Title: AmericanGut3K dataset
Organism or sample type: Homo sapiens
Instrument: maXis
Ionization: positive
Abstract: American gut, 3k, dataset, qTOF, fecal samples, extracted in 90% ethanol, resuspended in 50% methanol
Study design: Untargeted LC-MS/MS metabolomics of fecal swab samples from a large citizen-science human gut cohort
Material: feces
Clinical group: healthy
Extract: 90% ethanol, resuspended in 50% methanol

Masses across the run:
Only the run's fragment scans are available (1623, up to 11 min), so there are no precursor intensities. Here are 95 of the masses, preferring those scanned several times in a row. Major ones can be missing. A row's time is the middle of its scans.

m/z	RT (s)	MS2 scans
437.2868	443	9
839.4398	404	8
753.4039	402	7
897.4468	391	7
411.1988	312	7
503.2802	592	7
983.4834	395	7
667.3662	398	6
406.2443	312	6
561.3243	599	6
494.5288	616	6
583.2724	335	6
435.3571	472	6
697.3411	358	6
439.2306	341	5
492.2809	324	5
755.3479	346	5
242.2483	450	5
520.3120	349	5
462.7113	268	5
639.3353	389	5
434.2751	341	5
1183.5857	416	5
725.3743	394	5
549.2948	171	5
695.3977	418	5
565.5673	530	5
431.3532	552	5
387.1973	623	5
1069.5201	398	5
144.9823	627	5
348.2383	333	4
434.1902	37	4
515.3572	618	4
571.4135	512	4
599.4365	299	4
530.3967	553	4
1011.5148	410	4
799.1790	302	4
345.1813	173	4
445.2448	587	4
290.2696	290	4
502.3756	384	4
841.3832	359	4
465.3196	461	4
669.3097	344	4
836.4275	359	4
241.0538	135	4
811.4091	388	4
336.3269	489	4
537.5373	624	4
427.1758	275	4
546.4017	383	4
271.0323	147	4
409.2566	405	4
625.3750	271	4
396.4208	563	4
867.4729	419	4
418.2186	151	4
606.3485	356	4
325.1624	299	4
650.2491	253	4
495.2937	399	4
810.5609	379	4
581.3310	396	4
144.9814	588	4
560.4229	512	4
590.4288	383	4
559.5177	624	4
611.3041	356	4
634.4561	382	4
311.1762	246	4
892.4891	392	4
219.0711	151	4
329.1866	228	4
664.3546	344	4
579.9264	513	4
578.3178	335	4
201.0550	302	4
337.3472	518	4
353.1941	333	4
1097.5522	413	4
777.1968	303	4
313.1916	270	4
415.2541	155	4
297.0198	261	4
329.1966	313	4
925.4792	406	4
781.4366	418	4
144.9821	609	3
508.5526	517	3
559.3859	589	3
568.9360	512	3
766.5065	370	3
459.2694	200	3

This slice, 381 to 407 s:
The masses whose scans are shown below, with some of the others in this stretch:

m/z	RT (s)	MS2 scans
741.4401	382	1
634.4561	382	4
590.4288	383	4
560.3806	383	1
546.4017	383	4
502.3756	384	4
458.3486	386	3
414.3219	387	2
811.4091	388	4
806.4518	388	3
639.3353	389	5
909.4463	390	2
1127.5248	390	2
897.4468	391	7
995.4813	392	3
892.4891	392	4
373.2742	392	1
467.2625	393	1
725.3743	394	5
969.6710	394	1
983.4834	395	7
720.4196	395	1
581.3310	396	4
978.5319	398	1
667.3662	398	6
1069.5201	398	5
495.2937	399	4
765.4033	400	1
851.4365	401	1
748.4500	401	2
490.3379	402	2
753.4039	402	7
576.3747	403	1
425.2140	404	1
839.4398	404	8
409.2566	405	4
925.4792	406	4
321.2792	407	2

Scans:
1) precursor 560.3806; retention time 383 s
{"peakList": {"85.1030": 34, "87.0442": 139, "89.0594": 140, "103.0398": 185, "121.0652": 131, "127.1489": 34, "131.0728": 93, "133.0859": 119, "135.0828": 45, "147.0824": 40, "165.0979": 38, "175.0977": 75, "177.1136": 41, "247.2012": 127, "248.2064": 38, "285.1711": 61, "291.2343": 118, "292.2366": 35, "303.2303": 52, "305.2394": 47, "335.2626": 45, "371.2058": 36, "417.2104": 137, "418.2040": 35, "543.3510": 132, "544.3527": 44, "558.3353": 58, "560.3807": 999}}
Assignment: Losses from the precursor: NH3 to 543.3510. Composition C29H54NO9+; not identified further. A better scan would help confirm this.

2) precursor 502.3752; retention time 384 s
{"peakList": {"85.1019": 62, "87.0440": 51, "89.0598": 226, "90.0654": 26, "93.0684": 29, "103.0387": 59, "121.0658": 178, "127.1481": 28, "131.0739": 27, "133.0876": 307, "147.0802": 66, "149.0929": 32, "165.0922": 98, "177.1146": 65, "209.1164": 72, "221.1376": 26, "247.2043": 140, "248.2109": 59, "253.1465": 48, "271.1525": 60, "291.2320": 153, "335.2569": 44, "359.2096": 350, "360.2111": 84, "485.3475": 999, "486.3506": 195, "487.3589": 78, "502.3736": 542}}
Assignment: Fragment formulas: 485.3475 C27H49O7+, 271.1525 C14H23O5+, 247.2043 C17H27O+, 209.1164 C12H17O3+, 147.0802 C10H11O+, 85.1019 C6H13+. Composition C27H52NO7+; not identified further. Class: Benzene and substituted derivatives.

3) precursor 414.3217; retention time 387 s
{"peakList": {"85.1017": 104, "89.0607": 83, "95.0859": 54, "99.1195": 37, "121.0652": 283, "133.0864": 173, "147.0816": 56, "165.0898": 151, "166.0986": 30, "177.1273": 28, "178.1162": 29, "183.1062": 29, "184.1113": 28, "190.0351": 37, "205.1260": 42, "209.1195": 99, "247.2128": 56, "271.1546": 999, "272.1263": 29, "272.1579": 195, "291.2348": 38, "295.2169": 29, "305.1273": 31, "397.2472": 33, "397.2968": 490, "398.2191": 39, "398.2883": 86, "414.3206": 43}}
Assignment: Assigned product ions: 398.2883 C22H40NO5+, 271.1546 C14H23O5+, 165.0898 C10H13O2+, 121.0652 C8H9O+, 95.0859 C7H11+, 85.1017 C6H13+. Ion C23H44NO5+, likely [M+NH4]+ of C23H40O5; structure open.
Chance of each structure for C23H40O5 [M+NH4]+: 41% CCCCCCC(C)(C)c1ccc(OCCOCCOCCOCCO)cc1; 59% other

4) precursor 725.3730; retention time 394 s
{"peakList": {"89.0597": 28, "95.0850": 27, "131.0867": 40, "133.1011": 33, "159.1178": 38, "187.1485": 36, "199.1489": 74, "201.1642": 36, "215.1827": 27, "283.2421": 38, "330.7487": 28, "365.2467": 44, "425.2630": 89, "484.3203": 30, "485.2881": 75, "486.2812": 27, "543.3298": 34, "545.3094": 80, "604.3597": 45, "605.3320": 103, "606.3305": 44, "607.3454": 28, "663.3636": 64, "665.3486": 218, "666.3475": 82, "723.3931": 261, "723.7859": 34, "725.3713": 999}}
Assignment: Losses from the precursor: C2H4O2 to 665.3486, C6H12O6 to 545.3094. Best ion formula, uncertain: C35H58NaO14+. A better scan would help confirm this.

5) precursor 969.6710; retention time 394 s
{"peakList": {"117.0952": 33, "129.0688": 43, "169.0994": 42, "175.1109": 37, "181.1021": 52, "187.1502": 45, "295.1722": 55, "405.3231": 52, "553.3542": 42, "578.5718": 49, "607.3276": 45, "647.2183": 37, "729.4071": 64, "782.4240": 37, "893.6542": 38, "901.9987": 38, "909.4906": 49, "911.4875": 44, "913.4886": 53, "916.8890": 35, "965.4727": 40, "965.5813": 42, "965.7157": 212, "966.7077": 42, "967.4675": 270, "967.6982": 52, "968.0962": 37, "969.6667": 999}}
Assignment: Best ion formula, uncertain: C48H98NaO17+. This ion alone may not settle the call.

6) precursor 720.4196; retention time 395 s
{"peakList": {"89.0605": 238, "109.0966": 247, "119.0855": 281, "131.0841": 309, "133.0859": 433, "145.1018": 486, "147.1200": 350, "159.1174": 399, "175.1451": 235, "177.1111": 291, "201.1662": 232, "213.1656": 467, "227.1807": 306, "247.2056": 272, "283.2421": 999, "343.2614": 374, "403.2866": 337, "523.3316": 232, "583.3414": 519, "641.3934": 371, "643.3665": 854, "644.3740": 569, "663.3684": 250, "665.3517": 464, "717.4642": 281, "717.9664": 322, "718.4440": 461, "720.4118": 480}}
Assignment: Best ion formula, uncertain: C35H62NO14+. This ion alone may not settle the call.

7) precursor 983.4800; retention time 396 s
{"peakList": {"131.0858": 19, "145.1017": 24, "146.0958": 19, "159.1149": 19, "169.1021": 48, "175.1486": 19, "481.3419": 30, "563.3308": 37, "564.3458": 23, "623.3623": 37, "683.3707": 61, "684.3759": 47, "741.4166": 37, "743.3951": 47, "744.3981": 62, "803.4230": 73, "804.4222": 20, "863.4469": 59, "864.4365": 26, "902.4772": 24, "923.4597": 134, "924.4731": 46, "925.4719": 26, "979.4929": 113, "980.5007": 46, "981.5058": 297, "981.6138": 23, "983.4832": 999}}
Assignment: Losses from the precursor: C2H4O2 to 923.4597. Best ion formula, uncertain: C47H76NaO20+. A better scan would help confirm this.

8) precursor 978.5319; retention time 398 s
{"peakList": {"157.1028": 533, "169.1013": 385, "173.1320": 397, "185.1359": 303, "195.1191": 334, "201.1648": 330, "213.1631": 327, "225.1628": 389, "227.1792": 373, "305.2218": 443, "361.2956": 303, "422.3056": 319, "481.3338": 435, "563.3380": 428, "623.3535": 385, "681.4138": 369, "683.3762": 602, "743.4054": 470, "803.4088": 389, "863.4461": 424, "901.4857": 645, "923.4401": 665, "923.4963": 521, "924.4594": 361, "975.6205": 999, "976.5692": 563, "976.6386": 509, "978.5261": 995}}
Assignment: Best ion formula, uncertain: C47H80NO20+. This ion alone may not settle the call.

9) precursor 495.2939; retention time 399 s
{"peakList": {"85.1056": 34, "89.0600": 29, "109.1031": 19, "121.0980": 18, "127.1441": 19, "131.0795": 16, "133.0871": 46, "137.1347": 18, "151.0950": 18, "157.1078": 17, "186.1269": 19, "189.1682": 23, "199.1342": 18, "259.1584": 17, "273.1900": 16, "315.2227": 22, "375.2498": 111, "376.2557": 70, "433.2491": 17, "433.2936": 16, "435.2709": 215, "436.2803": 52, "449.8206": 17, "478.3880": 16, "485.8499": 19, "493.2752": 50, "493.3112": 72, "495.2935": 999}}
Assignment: Losses from the precursor: C2H4O2 to 435.2709. Best ion formula, uncertain: C25H44NaO8+. A better scan would help confirm this.

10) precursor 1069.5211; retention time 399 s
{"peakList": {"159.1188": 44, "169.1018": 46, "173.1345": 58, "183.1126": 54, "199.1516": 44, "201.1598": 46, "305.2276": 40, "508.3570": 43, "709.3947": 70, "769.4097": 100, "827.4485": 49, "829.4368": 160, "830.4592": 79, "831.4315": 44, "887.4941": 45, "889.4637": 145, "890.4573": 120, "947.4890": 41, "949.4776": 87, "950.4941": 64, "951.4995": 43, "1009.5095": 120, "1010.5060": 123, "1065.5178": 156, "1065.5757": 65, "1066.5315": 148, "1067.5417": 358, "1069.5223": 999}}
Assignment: Best ion formula, uncertain: C51H82NaO22+. A better scan would help confirm this.

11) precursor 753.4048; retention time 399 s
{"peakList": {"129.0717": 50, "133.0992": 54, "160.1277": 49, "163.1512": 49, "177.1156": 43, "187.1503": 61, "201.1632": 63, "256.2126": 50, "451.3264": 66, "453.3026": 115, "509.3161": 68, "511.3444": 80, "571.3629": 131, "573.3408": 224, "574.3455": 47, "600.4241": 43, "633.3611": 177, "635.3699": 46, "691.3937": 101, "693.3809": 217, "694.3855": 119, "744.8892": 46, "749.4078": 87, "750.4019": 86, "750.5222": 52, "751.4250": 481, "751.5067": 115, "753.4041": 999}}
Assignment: Losses from the precursor: C2H4O2 to 693.3809, C6H12O6 to 573.3408.

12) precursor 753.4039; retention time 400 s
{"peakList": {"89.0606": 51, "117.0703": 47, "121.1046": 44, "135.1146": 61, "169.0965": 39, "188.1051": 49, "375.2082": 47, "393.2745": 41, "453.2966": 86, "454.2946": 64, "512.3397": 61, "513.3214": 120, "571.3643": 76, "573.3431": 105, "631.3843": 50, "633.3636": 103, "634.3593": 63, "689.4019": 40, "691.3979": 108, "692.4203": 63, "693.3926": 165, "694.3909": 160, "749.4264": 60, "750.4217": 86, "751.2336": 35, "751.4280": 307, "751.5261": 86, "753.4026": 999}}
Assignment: Low-mass fragments fit 117.0703 C9H9+.

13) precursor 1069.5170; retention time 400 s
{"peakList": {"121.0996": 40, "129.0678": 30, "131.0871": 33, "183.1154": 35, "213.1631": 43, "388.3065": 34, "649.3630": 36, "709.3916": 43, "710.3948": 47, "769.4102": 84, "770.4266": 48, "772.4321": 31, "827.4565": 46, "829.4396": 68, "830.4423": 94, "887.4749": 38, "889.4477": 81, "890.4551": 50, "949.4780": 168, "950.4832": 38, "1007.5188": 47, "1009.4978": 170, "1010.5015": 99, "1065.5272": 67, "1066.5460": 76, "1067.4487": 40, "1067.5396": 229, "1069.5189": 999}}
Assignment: Losses from the precursor: C2H4O2 to 1009.4978, C6H12O6 to 889.4477. Fragments: 1007.5188 C50H80NaO19+, 769.4102 C41H62NaO12+, 213.1631 C16H21+. Best ion formula, uncertain: C51H82NaO22+.

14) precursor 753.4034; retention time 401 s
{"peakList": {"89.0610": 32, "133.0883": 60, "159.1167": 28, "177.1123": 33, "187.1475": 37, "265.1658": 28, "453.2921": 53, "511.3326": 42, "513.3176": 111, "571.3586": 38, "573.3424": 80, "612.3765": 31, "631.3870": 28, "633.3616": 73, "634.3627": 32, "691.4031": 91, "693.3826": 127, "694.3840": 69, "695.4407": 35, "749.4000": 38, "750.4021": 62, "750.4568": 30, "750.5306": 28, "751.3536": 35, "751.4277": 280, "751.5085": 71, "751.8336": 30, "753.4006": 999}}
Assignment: Losses from the precursor: C2H4O2 to 693.3826, C6H12O6 to 573.3424. Low-mass fragments fit 159.1167 C12H15+.

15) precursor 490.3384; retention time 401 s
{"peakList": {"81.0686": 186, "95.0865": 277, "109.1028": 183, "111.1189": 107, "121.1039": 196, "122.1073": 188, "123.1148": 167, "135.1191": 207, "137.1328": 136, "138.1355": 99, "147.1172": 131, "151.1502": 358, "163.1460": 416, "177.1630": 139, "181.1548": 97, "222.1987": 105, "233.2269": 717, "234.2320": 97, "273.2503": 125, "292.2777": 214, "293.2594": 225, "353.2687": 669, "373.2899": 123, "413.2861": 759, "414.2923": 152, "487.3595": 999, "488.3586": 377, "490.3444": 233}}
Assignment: Best ion formula, uncertain: C25H48NO8+. A better scan would help confirm this.

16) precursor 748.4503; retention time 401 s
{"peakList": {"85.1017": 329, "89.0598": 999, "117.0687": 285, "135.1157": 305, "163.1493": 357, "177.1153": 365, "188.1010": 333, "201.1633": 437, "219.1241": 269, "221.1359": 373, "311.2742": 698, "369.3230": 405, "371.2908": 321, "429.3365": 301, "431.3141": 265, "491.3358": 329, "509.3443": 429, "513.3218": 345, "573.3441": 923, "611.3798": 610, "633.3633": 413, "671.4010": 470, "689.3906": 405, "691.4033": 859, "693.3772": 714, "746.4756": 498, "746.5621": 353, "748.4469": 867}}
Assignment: Low-mass fragments fit 89.0598 C4H9O2+, 85.1017 C6H13+. Commonly read as 89.0598 (polyethylene glycol unit), though other structures fit.

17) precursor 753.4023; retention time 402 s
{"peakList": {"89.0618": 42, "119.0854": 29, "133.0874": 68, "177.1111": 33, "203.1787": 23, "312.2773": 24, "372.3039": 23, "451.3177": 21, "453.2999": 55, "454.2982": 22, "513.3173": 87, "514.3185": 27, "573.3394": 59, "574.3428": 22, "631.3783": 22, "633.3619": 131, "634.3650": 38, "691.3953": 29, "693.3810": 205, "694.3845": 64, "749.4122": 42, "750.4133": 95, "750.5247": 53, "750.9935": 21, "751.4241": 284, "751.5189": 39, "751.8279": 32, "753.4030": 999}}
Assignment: Losses from the precursor: C2H4O2 to 693.3810, C6H12O6 to 573.3394. Low-mass fragments fit 119.0854 C9H11+.

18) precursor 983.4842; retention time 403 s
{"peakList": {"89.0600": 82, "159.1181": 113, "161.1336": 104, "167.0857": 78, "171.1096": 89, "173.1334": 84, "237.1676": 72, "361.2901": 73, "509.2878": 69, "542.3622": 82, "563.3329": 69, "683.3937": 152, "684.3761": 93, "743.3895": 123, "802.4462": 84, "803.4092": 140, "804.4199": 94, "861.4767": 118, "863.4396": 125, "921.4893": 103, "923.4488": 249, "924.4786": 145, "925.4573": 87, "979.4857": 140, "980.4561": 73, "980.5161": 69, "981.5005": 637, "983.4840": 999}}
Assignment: Best ion formula, uncertain: C47H76NaO20+. A better scan would help confirm this.

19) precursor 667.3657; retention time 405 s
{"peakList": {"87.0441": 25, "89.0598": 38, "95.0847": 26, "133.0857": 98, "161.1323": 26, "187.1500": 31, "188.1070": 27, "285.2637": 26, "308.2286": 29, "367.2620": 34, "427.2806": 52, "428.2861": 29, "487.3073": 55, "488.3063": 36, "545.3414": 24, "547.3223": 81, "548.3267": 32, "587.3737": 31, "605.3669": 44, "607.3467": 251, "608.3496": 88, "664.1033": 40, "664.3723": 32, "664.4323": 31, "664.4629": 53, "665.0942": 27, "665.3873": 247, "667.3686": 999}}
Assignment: Low-mass fragments fit 161.1323 C12H17+, 95.0847 C7H11+, 89.0598 C4H9O2+, 87.0441 C4H7O2+. Commonly read as 89.0598 (polyethylene glycol unit), though other structures fit.

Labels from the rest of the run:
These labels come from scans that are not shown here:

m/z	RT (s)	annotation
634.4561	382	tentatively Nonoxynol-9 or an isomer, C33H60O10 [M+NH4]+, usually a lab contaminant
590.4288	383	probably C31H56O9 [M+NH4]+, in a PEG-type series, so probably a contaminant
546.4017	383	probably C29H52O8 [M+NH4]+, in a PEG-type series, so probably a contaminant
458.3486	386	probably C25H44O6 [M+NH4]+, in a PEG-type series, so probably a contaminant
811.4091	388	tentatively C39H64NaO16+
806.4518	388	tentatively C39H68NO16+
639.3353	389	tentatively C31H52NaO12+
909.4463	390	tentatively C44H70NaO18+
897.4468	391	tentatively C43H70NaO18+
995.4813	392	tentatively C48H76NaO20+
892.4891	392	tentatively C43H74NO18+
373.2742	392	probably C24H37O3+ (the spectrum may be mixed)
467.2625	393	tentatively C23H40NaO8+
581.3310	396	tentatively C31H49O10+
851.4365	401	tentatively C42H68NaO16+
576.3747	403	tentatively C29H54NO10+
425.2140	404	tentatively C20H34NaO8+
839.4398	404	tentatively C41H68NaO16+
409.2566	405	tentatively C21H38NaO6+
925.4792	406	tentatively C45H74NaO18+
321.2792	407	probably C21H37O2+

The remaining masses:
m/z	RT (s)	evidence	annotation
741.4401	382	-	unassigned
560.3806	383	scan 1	probably C29H54NO9+
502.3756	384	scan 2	C27H52NO7+, in a PEG-type series, so probably a contaminant
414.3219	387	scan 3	probably C23H40O5 [M+NH4]+, in a PEG-type series, so probably a contaminant
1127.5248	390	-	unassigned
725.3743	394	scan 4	tentatively C35H58NaO14+
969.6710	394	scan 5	tentatively C48H98NaO17+
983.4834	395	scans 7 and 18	tentatively C47H76NaO20+
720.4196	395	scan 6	tentatively C35H62NO14+
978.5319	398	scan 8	tentatively C47H80NO20+
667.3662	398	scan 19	unassigned
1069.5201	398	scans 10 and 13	tentatively C51H82NaO22+
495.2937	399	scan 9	tentatively C25H44NaO8+
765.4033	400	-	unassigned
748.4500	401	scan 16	unassigned
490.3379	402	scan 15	tentatively C25H48NO8+
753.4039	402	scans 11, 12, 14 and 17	unassigned